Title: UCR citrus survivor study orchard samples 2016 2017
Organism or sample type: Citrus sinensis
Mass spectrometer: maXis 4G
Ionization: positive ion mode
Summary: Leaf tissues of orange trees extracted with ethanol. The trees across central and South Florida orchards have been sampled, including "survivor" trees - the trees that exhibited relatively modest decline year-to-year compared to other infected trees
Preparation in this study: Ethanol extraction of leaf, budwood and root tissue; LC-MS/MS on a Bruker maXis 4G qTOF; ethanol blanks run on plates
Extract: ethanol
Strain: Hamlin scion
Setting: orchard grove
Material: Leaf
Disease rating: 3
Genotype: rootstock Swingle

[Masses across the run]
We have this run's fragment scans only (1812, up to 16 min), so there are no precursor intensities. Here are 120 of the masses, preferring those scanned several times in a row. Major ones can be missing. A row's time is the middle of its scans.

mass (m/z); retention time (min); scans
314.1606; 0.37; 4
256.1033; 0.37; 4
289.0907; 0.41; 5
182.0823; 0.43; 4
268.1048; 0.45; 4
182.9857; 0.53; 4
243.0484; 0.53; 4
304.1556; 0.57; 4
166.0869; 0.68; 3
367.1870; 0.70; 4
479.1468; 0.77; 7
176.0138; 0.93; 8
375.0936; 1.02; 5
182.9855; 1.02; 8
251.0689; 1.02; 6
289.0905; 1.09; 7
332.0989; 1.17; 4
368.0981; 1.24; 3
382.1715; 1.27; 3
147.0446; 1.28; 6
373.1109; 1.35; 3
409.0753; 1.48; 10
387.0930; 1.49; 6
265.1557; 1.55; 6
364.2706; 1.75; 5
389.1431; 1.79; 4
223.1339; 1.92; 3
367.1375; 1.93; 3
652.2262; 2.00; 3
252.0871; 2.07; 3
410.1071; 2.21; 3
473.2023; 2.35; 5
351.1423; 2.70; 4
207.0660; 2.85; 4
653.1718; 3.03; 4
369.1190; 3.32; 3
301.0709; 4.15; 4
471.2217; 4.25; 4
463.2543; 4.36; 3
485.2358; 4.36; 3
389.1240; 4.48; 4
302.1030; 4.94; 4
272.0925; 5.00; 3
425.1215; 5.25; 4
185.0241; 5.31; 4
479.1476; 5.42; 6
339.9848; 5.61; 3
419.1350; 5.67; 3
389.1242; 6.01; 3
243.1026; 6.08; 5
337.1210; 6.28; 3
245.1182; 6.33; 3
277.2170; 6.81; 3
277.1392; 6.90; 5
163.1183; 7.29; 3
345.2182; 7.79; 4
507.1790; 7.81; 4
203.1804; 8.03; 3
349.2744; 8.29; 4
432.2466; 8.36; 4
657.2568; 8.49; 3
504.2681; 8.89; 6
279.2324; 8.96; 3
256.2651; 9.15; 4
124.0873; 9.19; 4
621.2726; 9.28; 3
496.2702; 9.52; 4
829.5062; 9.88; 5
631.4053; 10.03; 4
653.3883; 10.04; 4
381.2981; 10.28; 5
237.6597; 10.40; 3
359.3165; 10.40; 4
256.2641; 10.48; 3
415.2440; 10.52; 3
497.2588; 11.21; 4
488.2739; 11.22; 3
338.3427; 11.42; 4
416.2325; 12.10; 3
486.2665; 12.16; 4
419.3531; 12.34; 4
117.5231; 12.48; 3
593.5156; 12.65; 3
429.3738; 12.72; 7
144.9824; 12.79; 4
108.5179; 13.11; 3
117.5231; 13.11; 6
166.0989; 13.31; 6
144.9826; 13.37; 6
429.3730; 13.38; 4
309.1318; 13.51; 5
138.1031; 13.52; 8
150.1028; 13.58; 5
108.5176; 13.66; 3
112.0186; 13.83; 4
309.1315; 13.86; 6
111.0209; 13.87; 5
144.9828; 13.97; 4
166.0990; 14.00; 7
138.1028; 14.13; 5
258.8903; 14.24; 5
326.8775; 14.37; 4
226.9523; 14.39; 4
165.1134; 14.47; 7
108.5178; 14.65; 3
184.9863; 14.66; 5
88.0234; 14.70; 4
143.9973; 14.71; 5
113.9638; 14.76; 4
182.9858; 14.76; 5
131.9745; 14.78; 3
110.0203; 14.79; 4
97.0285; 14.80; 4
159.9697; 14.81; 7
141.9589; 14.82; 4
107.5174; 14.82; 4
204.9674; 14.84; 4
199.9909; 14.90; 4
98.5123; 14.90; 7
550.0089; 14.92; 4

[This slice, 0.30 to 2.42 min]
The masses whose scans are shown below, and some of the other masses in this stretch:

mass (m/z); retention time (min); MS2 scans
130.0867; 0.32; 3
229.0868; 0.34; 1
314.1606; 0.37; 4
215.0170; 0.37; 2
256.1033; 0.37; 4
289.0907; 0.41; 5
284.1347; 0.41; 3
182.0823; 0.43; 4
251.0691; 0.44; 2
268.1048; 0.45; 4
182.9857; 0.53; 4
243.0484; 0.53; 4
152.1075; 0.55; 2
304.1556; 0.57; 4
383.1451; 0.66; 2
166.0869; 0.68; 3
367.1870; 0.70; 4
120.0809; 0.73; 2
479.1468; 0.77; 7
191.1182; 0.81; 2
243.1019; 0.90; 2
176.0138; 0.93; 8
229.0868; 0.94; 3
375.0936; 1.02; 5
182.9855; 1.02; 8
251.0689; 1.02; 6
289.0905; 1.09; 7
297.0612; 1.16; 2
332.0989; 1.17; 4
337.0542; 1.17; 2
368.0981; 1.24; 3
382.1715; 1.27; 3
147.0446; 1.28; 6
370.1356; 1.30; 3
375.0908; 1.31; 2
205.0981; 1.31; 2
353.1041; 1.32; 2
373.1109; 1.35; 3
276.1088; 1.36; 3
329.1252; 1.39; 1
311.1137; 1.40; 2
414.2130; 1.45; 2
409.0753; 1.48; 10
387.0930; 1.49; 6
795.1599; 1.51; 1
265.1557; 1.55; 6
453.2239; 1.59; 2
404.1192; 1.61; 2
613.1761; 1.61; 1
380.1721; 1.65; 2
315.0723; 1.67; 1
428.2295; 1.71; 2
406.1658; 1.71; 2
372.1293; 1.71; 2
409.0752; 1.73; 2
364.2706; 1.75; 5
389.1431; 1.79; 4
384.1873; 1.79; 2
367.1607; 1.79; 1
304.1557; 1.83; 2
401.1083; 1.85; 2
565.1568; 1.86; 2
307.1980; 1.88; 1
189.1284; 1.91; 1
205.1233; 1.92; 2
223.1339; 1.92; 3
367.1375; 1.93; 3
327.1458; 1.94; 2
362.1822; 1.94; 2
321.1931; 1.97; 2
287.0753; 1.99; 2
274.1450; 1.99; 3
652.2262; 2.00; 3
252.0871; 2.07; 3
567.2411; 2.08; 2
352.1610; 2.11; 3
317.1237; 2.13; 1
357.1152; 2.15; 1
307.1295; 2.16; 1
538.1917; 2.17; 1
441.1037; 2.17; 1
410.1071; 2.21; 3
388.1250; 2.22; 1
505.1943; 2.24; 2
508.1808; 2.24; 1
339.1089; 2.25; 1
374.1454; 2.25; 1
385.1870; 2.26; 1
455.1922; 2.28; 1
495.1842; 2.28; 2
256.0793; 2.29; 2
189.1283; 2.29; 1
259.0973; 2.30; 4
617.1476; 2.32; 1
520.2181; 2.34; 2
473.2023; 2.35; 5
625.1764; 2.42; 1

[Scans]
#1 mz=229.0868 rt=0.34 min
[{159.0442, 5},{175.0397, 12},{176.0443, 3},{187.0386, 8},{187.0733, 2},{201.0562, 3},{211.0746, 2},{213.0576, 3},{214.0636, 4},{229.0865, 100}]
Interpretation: Ion C14H13O3+, likely [M+H]+ of C14H12O3; structure open. Confidence 0.96.
Peak assignments:
- 159.0442 C10H7O2+ (C4H6O lost)
- 175.0397 C10H7O3+ (C4H6 lost)
- 187.0386 C11H7O3+ (C3H6 lost)
- 211.0746 C14H11O2+ (H2O lost)
- 229.0865 precursor
Structure candidates for C14H12O3 [M+H]+, most likely first:
- 0.19 Seselin, CC1(C)C=Cc2c(ccc3ccc(=O)oc23)O1
- 0.11 Xanthyletin, CC1(C)C=Cc2cc3ccc(=O)oc3cc2O1
- 0.70 other

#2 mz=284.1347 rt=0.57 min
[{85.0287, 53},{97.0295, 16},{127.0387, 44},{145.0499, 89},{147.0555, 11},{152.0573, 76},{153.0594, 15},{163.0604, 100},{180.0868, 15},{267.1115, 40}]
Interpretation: Ion C10H22NO8+, likely [M+NH4]+ of C10H18O8; structure open. Confidence 0.95.
Peak assignments:
- 85.0287 C4H5O2+
- 97.0295 C5H5O2+
- 127.0387 C6H7O3+
- 145.0499 C6H9O4+
- 163.0604 C6H11O5+ (C4H11NO3 lost)
- 180.0868 C6H14NO5+ (C4H8O3 lost)

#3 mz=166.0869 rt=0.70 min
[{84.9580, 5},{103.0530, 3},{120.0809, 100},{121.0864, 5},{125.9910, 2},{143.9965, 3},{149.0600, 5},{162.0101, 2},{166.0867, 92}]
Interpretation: Best structure, with high confidence: Phenylalanine, NC(Cc1ccccc1)C(=O)O (C9H11NO2, [M+H]+). Confidence 0.92. Class: Carboxylic acids and derivatives.
Peak assignments:
- 120.0809 C8H10N+ phenylalanine immonium
- 149.0600 C9H9O2+ (NH3 lost)
- 166.0867 precursor
Structure candidates for C9H11NO2 [M+H]+, most likely first:
- 0.92 Phenylalanine, NC(Cc1ccccc1)C(=O)O
- 0.08 other

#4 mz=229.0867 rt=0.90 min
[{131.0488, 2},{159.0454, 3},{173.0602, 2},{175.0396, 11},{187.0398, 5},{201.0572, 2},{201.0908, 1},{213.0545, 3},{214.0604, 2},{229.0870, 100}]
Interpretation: Composition C14H13O3+; not identified further. Confidence 1.00.
Peak assignments:
- 131.0488 C9H7O+ (C5H6O2 lost)
- 173.0602 C11H9O2+ (C3H4O lost)
- 175.0396 C10H7O3+ (C4H6 lost)
- 187.0398 C11H7O3+ (C3H6 lost)
- 201.0908 C13H13O2+ (CO lost)
- 213.0545 C13H9O3+ (CH4 lost)
- 229.0870 precursor

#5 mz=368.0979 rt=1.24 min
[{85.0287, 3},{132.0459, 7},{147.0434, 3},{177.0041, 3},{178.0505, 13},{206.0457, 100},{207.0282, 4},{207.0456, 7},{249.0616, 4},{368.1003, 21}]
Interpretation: Ion C16H18NO9+, likely [M+H]+ of C16H17NO9; structure open. Confidence 0.94.
Peak assignments:
- 178.0505 C9H8NO3+ (C7H10O6 lost)
- 206.0457 C10H8NO4+ (C6H10O5 lost)
- 368.1003 precursor
Structure candidates for C16H17NO9 [M+H]+, most likely first:
- 0.18 Xanthurenate-8-O-glucoside, O=C(O)c1cc(O)c2cccc(OC3OC(CO)C(O)C(O)C3O)c2n1
- 0.03 O=C(O)c1cc(OC2OC(CO)C(O)C(O)C2O)c2cccc(O)c2n1
- 0.79 other

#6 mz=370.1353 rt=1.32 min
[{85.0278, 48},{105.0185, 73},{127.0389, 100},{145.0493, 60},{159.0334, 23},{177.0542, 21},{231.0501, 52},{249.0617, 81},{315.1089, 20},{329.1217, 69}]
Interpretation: Ion C13H24NO11+, likely [M+NH4]+ of C13H20O11; structure open. Confidence 0.94.
Peak assignments:
- 85.0278 C4H5O2+
- 105.0185 C3H5O4+
- 127.0389 C6H7O3+
- 145.0493 C6H9O4+
- 177.0542 C10H9O3+
- 249.0617 C9H13O8+ (C4H11NO3 lost)

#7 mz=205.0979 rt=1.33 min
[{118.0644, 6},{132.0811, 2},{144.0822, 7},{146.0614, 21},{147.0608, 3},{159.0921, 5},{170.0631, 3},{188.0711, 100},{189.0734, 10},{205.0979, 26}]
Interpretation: Putatively Tryptophan (C11H12N2O2, [M+H]+): NC(Cc1c[nH]c2ccccc12)C(=O)O Ambiguous: O=C(O)CNCc1c[nH]c2ccccc12 fits too. Belongs to Organoheterocyclic compounds / Indoles and derivatives.
Peak assignments:
- 118.0644 C8H8N+ (C3H5NO2 lost)
- 132.0811 C9H10N+ (C2H3NO2 lost)
- 159.0921 C10H11N2+ (CH2O2 lost)
- 188.0711 C11H10NO2+ (NH3 lost)
- 205.0979 precursor

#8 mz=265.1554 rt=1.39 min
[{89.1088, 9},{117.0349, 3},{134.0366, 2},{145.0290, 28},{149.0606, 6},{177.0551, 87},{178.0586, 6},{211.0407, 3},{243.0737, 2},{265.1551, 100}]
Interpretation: Neutral formula C14H20N2O3 ([M+H]+); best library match Feruloylputrescine, SMILES C(CN)CCNC(=O)C=Cc1ccc(O)c(OC)c1. (Phenylpropanoids and polyketides > Cinnamic acids and derivatives).
Peak assignments:
- 145.0290 C9H5O2+
- 149.0606 C9H9O2+ from *C=Cc1ccc(O)c(OC)c1
- 177.0551 C10H9O3+ feruloyl acylium
- 265.1551 precursor

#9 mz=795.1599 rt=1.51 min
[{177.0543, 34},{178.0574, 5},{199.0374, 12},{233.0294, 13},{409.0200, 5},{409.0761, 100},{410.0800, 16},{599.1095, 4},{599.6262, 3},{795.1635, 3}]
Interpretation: Composition C32H36NaO22+; not identified further. Confidence 0.97. Class: Organooxygen compounds.
Peak assignments:
- 177.0543 C10H9O3+
- 233.0294 C8H9O8+
- 795.1635 precursor

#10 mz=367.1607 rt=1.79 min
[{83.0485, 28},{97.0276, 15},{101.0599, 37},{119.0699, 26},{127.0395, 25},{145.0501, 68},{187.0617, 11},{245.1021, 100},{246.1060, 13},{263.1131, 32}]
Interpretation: Ion C15H27O10+, likely [M+H]+ of C15H26O10; structure open. Confidence 0.95. Class: Saccharolipids.
Peak assignments:
- 83.0485 C5H7O+
- 97.0276 C5H5O2+
- 101.0599 C5H9O2+
- 119.0699 C5H11O3+
- 127.0395 C6H7O3+
- 145.0501 C6H9O4+
- 245.1021 C11H17O6+ (C4H10O4 lost)
- 263.1131 C11H19O7+ (C4H8O3 lost)

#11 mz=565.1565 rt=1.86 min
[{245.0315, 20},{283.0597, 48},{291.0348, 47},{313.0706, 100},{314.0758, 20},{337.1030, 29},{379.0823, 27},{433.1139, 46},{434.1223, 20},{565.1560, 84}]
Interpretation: Ion C26H29O14+, likely [M+H]+ of C26H28O14; structure open. Confidence 0.90.
Peak assignments:
- 283.0597 C16H11O5+
- 291.0348 C10H11O10+
- 313.0706 C17H13O6+
- 433.1139 C21H21O10+ (C5H8O4 lost)
- 565.1560 precursor

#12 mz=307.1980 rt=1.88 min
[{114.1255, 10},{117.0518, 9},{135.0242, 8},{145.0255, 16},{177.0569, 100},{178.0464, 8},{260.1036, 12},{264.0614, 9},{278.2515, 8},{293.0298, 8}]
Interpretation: No formula scored well. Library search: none.

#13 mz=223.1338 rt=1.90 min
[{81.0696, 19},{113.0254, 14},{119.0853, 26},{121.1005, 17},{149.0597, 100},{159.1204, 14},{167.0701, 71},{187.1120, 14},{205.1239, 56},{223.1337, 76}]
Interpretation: Composition C13H19O3+; not identified further. Confidence 1.00.
Peak assignments:
- 81.0696 C6H9+ (C7H10O3 lost)
- 119.0853 C9H11+ (C4H8O3 lost)
- 121.1005 C9H13+ (C4H6O3 lost)
- 149.0597 C9H9O2+ (C4H10O lost)
- 167.0701 C9H11O3+ (C4H8 lost)
- 187.1120 C13H15O+ (2 H2O lost)
- 223.1337 precursor

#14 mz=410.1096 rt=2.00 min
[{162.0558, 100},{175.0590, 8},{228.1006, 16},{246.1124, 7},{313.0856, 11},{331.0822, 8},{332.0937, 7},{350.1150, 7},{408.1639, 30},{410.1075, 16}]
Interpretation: Ion C18H20NO10+, likely [M+H]+ of C18H19NO10; structure open. A better scan would help confirm this. Confidence 0.73.
Peak assignments:
- 162.0558 C9H8NO2+
- 175.0590 C7H11O5+
- 228.1006 C14H14NO2+ (C4H6O8 lost)
- 246.1124 C14H16NO3+ (C4H4O7 lost)
- 331.0822 C17H15O7+ (CH5NO3 lost)
- 410.1075 precursor

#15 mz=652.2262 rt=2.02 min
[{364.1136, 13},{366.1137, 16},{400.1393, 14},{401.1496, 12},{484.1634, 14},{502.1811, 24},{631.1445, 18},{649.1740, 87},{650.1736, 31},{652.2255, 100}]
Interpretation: Composition C30H38NO15+; not identified further. A better scan would help confirm this.

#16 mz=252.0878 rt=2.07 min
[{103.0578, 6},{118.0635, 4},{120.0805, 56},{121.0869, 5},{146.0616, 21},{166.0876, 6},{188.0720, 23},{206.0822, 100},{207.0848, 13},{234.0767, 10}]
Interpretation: Likely n-carboxyacetyl-d-phenylalanine, O=C(O)CC(=O)NC(Cc1ccccc1)C(=O)O (C12H13NO5, [M+H]+). Confidence 0.73. Class: Carboxylic acids and derivatives.
Peak assignments:
- 120.0805 C8H10N+ phenylalanine immonium
- 188.0720 C11H10NO2+ (CH2O2 + H2O lost)
- 206.0822 C11H12NO3+ (CH2O2 lost)
- 234.0767 C12H12NO4+ (H2O lost)
Structure candidates for C12H13NO5 [M+H]+, most likely first:
- 0.73 n-carboxyacetyl-d-phenylalanine, O=C(O)CC(=O)NC(Cc1ccccc1)C(=O)O
- 0.27 other

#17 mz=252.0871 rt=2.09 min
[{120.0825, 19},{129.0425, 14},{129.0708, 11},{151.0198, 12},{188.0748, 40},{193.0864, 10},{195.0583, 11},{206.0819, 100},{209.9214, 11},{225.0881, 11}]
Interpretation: Ion formula probably C12H14NO5+. Confidence 0.60.
Peak assignments:
- 129.0708 C10H9+ (C2H5NO5 lost)
- 193.0864 C11H13O3+ (CHNO2 lost)
- 206.0819 C11H12NO3+ (CH2O2 lost)
Structure candidates for C12H13NO5 [M+H]+, most likely first:
- 0.13 COc1ccc(OC)c(C2=NOC(C(=O)O)C2)c1
- 0.87 other

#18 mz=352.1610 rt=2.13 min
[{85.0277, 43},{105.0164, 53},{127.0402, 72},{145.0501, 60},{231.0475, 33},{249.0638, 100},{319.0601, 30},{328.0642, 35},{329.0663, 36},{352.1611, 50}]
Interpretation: Composition C14H26NO9+; not identified further. A better scan would help confirm this.

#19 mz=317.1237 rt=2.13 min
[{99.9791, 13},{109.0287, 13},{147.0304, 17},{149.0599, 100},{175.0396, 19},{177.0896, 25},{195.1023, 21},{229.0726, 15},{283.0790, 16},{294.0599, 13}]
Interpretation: Ranked ion formulas (unconfirmed): C15H17N4O4+ 0.31. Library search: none.

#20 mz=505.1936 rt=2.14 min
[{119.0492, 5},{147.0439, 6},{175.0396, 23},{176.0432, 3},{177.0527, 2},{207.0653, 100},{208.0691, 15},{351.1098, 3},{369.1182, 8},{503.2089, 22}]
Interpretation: Tentatively COc1cc(C=CC(=O)OCC2OC(OCC(O)C(C)(O)CO)C(O)C(O)C2O)cc(OC)c1O or a related isomer (C22H32O13, [M+H]+). Confidence 0.51. Class: Fatty Acyls.
Peak assignments:
- 119.0492 C8H7O+
- 147.0439 C9H7O2+
- 175.0396 C10H7O3+
- 207.0653 C11H11O4+
- 369.1182 C17H21O9+ (C5H12O4 lost)
Structure candidates for C22H32O13 [M+H]+, most likely first:
- 0.25 COc1cc(C=CC(=O)OCC2OC(OCC(O)C(C)(O)CO)C(O)C(O)C2O)cc(OC)c1O
- 0.10 COc1cc(C=CC(=O)OCC2OC(OCC(C)(O)C(O)CO)C(O)C(O)C2O)cc(OC)c1O
- 0.65 other

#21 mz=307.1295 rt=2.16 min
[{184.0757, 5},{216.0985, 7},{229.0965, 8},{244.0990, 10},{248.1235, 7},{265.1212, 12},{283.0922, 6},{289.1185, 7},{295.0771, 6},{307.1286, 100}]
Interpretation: Precursor loses H2O to 289.1185. No formula scored well. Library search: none.

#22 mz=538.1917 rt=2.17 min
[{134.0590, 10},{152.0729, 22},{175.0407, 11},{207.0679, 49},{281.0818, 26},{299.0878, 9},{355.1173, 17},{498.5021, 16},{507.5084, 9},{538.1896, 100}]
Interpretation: Ion C25H32NO12+, likely [M+H]+ of C25H31NO12; structure open. A better scan would help confirm this. Confidence 0.92.
Peak assignments:
- 134.0590 C8H8NO+
- 281.0818 C17H13O4+
- 355.1173 C20H19O6+ (C5H13NO6 lost)
- 538.1896 precursor
Structure candidates for C25H31NO12 [M+H]+, most likely first:
- 0.16 COc1cc(C=CC(=O)OCC2OC(OCc3cnc(C)c(O)c3CO)C(O)C(O)C2O)cc(OC)c1O (in silico)
- 0.84 other

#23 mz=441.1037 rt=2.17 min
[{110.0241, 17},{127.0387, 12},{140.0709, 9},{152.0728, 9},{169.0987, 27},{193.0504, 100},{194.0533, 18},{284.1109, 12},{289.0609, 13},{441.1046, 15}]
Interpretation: Ion C19H21O12+, likely [M+H]+ of C19H20O12; structure open. A better scan would help confirm this. Confidence 0.81.
Peak assignments:
- 127.0387 C6H7O3+
- 193.0504 C10H9O4+
- 441.1046 precursor

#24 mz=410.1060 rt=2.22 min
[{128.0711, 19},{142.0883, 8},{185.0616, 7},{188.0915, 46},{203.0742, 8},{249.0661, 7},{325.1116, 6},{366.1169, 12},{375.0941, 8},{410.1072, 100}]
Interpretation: Ion formula probably C18H20NO10+. A better scan would help confirm this. Confidence 0.72.
Peak assignments:
- 128.0711 C6H10NO2+
- 188.0915 C8H14NO4+
- 366.1169 C17H20NO8+ (CO2 lost)
- 410.1072 precursor

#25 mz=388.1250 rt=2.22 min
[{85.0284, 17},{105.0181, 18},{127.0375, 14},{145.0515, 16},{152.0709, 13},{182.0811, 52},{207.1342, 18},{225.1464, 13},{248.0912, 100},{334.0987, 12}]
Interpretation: Ion C16H22NO10+, likely [M+H]+ of C16H21NO10; structure open. Confidence 0.75.
Peak assignments:
- 85.0284 C4H5O2+
- 105.0181 C3H5O4+
- 127.0375 C6H7O3+
- 152.0709 C8H10NO2+
- 182.0811 C9H12NO3+
- 225.1464 C13H21O3+ (C3HNO7 lost)
- 248.0912 C13H14NO4+ (C3H8O6 lost)

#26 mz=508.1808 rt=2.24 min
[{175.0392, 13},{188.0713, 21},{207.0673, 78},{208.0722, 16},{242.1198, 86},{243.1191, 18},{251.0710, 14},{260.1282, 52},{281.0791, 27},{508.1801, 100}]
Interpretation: Ion formula probably C24H30NO11+. Confidence 0.55.
Peak assignments:
- 175.0392 C10H7O3+
- 188.0713 C11H10NO2+
- 251.0710 C16H11O3+
- 260.1282 C15H18NO3+
- 281.0791 C17H13O4+
- 508.1801 precursor

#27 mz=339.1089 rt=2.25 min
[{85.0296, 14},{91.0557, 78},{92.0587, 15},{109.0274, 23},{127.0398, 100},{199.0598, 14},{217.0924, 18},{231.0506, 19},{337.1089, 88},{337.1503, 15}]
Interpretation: Ion formula probably C16H19O8+. A better scan would help confirm this.

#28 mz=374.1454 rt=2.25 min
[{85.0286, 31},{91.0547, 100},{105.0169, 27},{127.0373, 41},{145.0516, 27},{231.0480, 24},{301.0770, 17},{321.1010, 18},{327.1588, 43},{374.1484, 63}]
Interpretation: Fragments with one fitting formula: 105.0169 C3H5O4+, 91.0547 C7H7+, 85.0286 C4H5O2+. No formula scored well. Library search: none.

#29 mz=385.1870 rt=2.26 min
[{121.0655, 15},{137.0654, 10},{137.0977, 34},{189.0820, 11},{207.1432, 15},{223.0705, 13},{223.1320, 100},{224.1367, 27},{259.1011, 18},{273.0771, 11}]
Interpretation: Precursor loses C6H10O5 to 223.1320. Fragments with one fitting formula: 121.0655 C8H9O+. No formula scored well. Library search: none.

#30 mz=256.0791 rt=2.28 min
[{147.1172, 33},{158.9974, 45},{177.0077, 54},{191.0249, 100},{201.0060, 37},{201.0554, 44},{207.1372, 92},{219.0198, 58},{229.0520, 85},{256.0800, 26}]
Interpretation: No formula scored well. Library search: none.

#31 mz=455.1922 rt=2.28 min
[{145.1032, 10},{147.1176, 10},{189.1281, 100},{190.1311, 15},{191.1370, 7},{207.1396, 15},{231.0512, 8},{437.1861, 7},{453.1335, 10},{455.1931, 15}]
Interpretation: Ion formula probably C22H31O10+. Confidence 0.81.
Peak assignments:
- 147.1176 C11H15+
- 189.1281 C13H17O+
- 231.0512 C9H11O7+
- 455.1931 precursor

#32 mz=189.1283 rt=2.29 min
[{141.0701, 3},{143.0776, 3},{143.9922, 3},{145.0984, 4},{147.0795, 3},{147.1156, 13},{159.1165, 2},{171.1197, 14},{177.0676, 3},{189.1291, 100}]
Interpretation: Precursor loses CH2O to 159.1165. Fragments with one fitting formula: 159.1165 C12H15+. No formula scored well. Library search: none.

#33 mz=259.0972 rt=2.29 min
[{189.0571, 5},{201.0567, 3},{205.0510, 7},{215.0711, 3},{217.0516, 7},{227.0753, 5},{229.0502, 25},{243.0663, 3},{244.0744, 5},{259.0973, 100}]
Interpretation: Ion C15H15O4+, likely [M+H]+ of C15H14O4; structure open. Confidence 0.87.
Peak assignments:
- 205.0510 C11H9O4+ (C4H6 lost)
- 215.0711 C13H11O3+ (C2H4O lost)
- 229.0502 C13H9O4+ (C2H6 lost)
- 243.0663 C14H11O4+ (CH4 lost)
- 259.0973 precursor
Structure candidates for C15H14O4 [M+H]+, most likely first:
- 0.24 Xanthoxyletin, COc1c2c(cc3oc(=O)ccc13)OC(C)(C)C=C2
- 0.07 5-Methoxyseselin, COc1cc2c(c3oc(=O)ccc13)C=CC(C)(C)O2
- 0.69 other

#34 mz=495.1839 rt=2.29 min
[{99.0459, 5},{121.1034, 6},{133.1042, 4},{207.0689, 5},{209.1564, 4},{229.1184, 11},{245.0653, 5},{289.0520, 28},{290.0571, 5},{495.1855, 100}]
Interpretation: Ion C22H32NaO11+, likely [M+Na]+ of C22H32O11; structure open. A better scan would help confirm this. Confidence 0.91.
Peak assignments:
- 229.1184 C13H18NaO2+
- 245.0653 C10H13O7+
- 289.0520 C9H14NaO9+
- 495.1855 precursor

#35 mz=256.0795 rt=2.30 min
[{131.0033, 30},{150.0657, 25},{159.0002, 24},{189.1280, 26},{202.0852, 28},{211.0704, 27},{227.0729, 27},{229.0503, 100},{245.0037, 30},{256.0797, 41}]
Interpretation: No formula scored well. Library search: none.

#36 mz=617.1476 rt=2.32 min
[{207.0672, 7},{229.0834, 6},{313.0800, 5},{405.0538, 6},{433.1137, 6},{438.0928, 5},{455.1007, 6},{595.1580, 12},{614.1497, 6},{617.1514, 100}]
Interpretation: Ion formula probably C27H30NaO15+.

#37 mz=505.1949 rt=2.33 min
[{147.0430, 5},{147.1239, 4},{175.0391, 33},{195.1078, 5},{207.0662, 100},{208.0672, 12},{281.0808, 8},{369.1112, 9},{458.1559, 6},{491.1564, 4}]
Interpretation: Ion C22H33O13+, likely [M+H]+ of C22H32O13; structure open. A better scan would help confirm this. Confidence 0.75.
Peak assignments:
- 147.0430 C9H7O2+
- 175.0391 C10H7O3+
- 207.0662 C11H11O4+
Structure candidates for C22H32O13 [M+H]+, most likely first:
- 0.15 COc1cc(C=CC(=O)OCC2OC(OCC(C)(O)C(O)CO)C(O)C(O)C2O)cc(OC)c1O
- 0.09 COc1cc(C=CC(=O)OCC2OC(OCC(O)C(C)(O)CO)C(O)C(O)C2O)cc(OC)c1O
- 0.76 other

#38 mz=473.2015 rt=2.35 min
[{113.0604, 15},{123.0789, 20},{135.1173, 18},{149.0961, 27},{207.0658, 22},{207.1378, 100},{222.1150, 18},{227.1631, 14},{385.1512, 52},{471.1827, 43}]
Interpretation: Comes out with scan 34, and together they fit one molecule, C22H32O11, as [M+Na]+ there and [M+H]+ here. The ion is then C22H33O11+.
Peak assignments:
- 113.0604 C6H9O2+
- 123.0789 C8H11O+
- 135.1173 C10H15+
- 149.0961 C10H13O+
- 207.0658 C11H11O4+
- 207.1378 C13H19O2+
- 227.1631 C13H23O3+
- 385.1512 C18H25O9+ (C4H8O2 lost)

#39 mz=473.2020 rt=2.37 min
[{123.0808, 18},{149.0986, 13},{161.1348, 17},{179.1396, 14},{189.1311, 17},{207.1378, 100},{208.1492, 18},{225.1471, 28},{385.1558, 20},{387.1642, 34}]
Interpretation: Comes out with scan 34, and together they fit one molecule, C22H32O11, as [M+Na]+ there and [M+H]+ here. So this ion is probably C22H33O11+.
Peak assignments:
- 123.0808 C8H11O+
- 207.1378 C13H19O2+
- 225.1471 C13H21O3+
- 387.1642 C18H27O9+ (C4H6O2 lost)

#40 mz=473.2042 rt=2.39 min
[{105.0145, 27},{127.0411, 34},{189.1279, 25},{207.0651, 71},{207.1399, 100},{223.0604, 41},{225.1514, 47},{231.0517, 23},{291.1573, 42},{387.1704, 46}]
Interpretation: Comes out with scan 34, and together they fit one molecule, C22H32O11, as [M+Na]+ there and [M+H]+ here. That would make the ion C22H33O11+.

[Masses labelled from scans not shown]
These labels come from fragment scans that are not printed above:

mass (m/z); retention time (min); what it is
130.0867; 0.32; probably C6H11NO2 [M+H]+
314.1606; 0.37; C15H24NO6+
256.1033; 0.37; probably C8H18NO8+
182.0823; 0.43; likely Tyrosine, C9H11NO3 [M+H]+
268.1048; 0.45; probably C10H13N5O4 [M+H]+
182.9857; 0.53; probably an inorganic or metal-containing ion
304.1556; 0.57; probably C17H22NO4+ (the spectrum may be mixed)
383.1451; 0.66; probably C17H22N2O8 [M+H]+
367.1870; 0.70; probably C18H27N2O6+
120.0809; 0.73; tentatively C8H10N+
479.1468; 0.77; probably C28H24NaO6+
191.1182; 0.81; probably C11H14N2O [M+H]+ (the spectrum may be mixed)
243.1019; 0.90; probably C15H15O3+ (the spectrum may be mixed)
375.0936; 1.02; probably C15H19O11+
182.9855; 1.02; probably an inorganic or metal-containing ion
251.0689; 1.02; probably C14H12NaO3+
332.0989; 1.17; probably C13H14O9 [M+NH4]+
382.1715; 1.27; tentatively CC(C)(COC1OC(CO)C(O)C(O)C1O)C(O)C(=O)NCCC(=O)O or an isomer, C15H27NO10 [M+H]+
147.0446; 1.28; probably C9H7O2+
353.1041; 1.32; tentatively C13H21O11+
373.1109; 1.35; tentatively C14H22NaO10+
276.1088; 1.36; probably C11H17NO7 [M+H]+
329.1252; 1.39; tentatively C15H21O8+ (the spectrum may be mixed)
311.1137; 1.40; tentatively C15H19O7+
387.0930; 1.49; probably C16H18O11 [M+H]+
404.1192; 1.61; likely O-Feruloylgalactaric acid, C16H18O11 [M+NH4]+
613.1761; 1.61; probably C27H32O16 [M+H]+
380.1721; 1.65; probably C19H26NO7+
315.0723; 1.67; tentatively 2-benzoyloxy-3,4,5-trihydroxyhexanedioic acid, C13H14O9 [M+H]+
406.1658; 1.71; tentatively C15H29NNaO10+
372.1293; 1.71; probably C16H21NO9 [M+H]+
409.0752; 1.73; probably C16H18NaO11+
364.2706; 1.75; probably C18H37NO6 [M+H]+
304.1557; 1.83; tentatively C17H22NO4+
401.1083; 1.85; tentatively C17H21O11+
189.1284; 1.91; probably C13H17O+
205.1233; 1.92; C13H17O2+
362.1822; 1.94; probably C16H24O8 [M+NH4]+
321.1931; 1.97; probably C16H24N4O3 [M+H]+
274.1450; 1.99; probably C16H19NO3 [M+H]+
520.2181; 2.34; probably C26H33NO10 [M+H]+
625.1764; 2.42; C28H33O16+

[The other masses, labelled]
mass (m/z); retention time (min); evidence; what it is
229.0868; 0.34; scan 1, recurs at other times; probably C14H12O3 [M+H]+ (perhaps background, or a peak's tail)
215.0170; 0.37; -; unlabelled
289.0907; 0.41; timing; probably [M+Na]+ of the molecule that gives 284.1347 (C10H18O8)
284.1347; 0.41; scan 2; probably C10H18O8 [M+NH4]+
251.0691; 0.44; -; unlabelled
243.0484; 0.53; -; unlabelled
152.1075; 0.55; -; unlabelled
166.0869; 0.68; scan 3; Phenylalanine, C9H11NO2 [M+H]+
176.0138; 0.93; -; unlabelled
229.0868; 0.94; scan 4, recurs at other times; C14H13O3+ (perhaps background, or a peak's tail)
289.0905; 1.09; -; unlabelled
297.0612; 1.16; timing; probably [M+H-H2O]+ of the molecule that gives 332.0989 (C13H14O9)
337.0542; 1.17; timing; probably [M+Na]+ of the molecule that gives 332.0989 (C13H14O9)
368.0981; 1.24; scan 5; probably C16H17NO9 [M+H]+
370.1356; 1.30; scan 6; probably C13H20O11 [M+NH4]+
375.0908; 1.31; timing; probably [M+Na]+ of the molecule that gives 370.1356 (C13H20O11)
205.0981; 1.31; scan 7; putatively Tryptophan or an isomer, C11H12N2O2 [M+H]+
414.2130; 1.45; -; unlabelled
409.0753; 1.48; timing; probably [M+Na]+ of the molecule that gives 387.0930 (C16H18O11)
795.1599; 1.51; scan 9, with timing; probably [2M+Na]+ of the molecule that gives 387.0930 (C16H18O11)
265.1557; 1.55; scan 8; putatively Feruloylputrescine, C14H20N2O3 [M+H]+
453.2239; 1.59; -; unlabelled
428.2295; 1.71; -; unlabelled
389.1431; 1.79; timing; probably [M+Na]+ of the molecule that gives 367.1607 (C15H26O10)
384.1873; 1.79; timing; probably [M+NH4]+ of the molecule that gives 367.1607 (C15H26O10)
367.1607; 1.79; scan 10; probably C15H26O10 [M+H]+
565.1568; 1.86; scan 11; probably C26H28O14 [M+H]+
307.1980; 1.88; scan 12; unlabelled
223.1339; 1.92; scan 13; C13H19O3+
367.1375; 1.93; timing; probably [M+Na]+ of the molecule that gives 362.1822 (C16H24O8)
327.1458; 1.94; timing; probably [M+H-H2O]+ of the molecule that gives 362.1822 (C16H24O8)
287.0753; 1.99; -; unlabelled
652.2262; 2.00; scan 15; probably C30H38NO15+
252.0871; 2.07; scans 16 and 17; likely n-carboxyacetyl-d-phenylalanine, C12H13NO5 [M+H]+
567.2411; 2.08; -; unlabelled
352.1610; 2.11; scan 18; probably C14H26NO9+
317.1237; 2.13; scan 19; unlabelled
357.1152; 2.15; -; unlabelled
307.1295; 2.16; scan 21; unlabelled
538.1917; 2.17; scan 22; probably C25H31NO12 [M+H]+
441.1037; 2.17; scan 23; probably C19H20O12 [M+H]+
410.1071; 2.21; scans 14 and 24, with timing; probably C18H19NO10 [M+H]+, though it may just be [M+Na]+ of the molecule that gives 388.1250 (C16H21NO10)
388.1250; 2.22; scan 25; probably C16H21NO10 [M+H]+
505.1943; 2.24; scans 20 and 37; tentatively COc1cc(C=CC(=O)OCC2OC(OCC(O)C(C)(O)CO)C(O)C(O)C2O)cc(OC)c1O or an isomer, C22H32O13 [M+H]+
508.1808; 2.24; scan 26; tentatively C24H30NO11+
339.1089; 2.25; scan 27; tentatively C16H19O8+
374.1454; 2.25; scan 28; unlabelled
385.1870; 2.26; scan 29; unlabelled
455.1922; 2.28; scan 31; tentatively C22H31O10+
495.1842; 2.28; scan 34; probably C22H32O11 [M+Na]+
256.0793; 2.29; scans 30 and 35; unlabelled
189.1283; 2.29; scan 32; unlabelled
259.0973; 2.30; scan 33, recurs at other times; probably C15H14O4 [M+H]+ (perhaps background, or a peak's tail)
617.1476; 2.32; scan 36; tentatively C27H30NaO15+
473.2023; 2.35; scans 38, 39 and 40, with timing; probably [M+H]+ of the molecule that gives 495.1842 (C22H32O11)

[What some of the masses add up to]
- At 0.41 min, 2 masses probably come from one molecule, C10H18O8: 284.1347 [M+NH4]+ and 289.0907 [M+Na]+.
- At 1.17 min, 3 masses probably come from one molecule, C13H14O9: 332.0989 [M+NH4]+, 337.0542 [M+Na]+ and 297.0612 [M+H-H2O]+.
- At 1.30 min, 2 masses probably come from one molecule, C13H20O11: 370.1356 [M+NH4]+ and 375.0908 [M+Na]+.
- At 1.49 min, 3 masses probably come from one molecule, C16H18O11: 387.0930 [M+H]+, 409.0753 [M+Na]+ and 795.1599 [2M+Na]+.
- At 1.79 min, 3 masses probably come from one molecule, C15H26O10: 367.1607 [M+H]+, 389.1431 [M+Na]+ and 384.1873 [M+NH4]+.
- At 1.94 min, 3 masses probably come from one molecule, C16H24O8: 362.1822 [M+NH4]+, 367.1375 [M+Na]+ and 327.1458 [M+H-H2O]+.
- At 2.28 min, 2 masses probably come from one molecule, C22H32O11: 495.1842 [M+Na]+ and 473.2023 [M+H]+.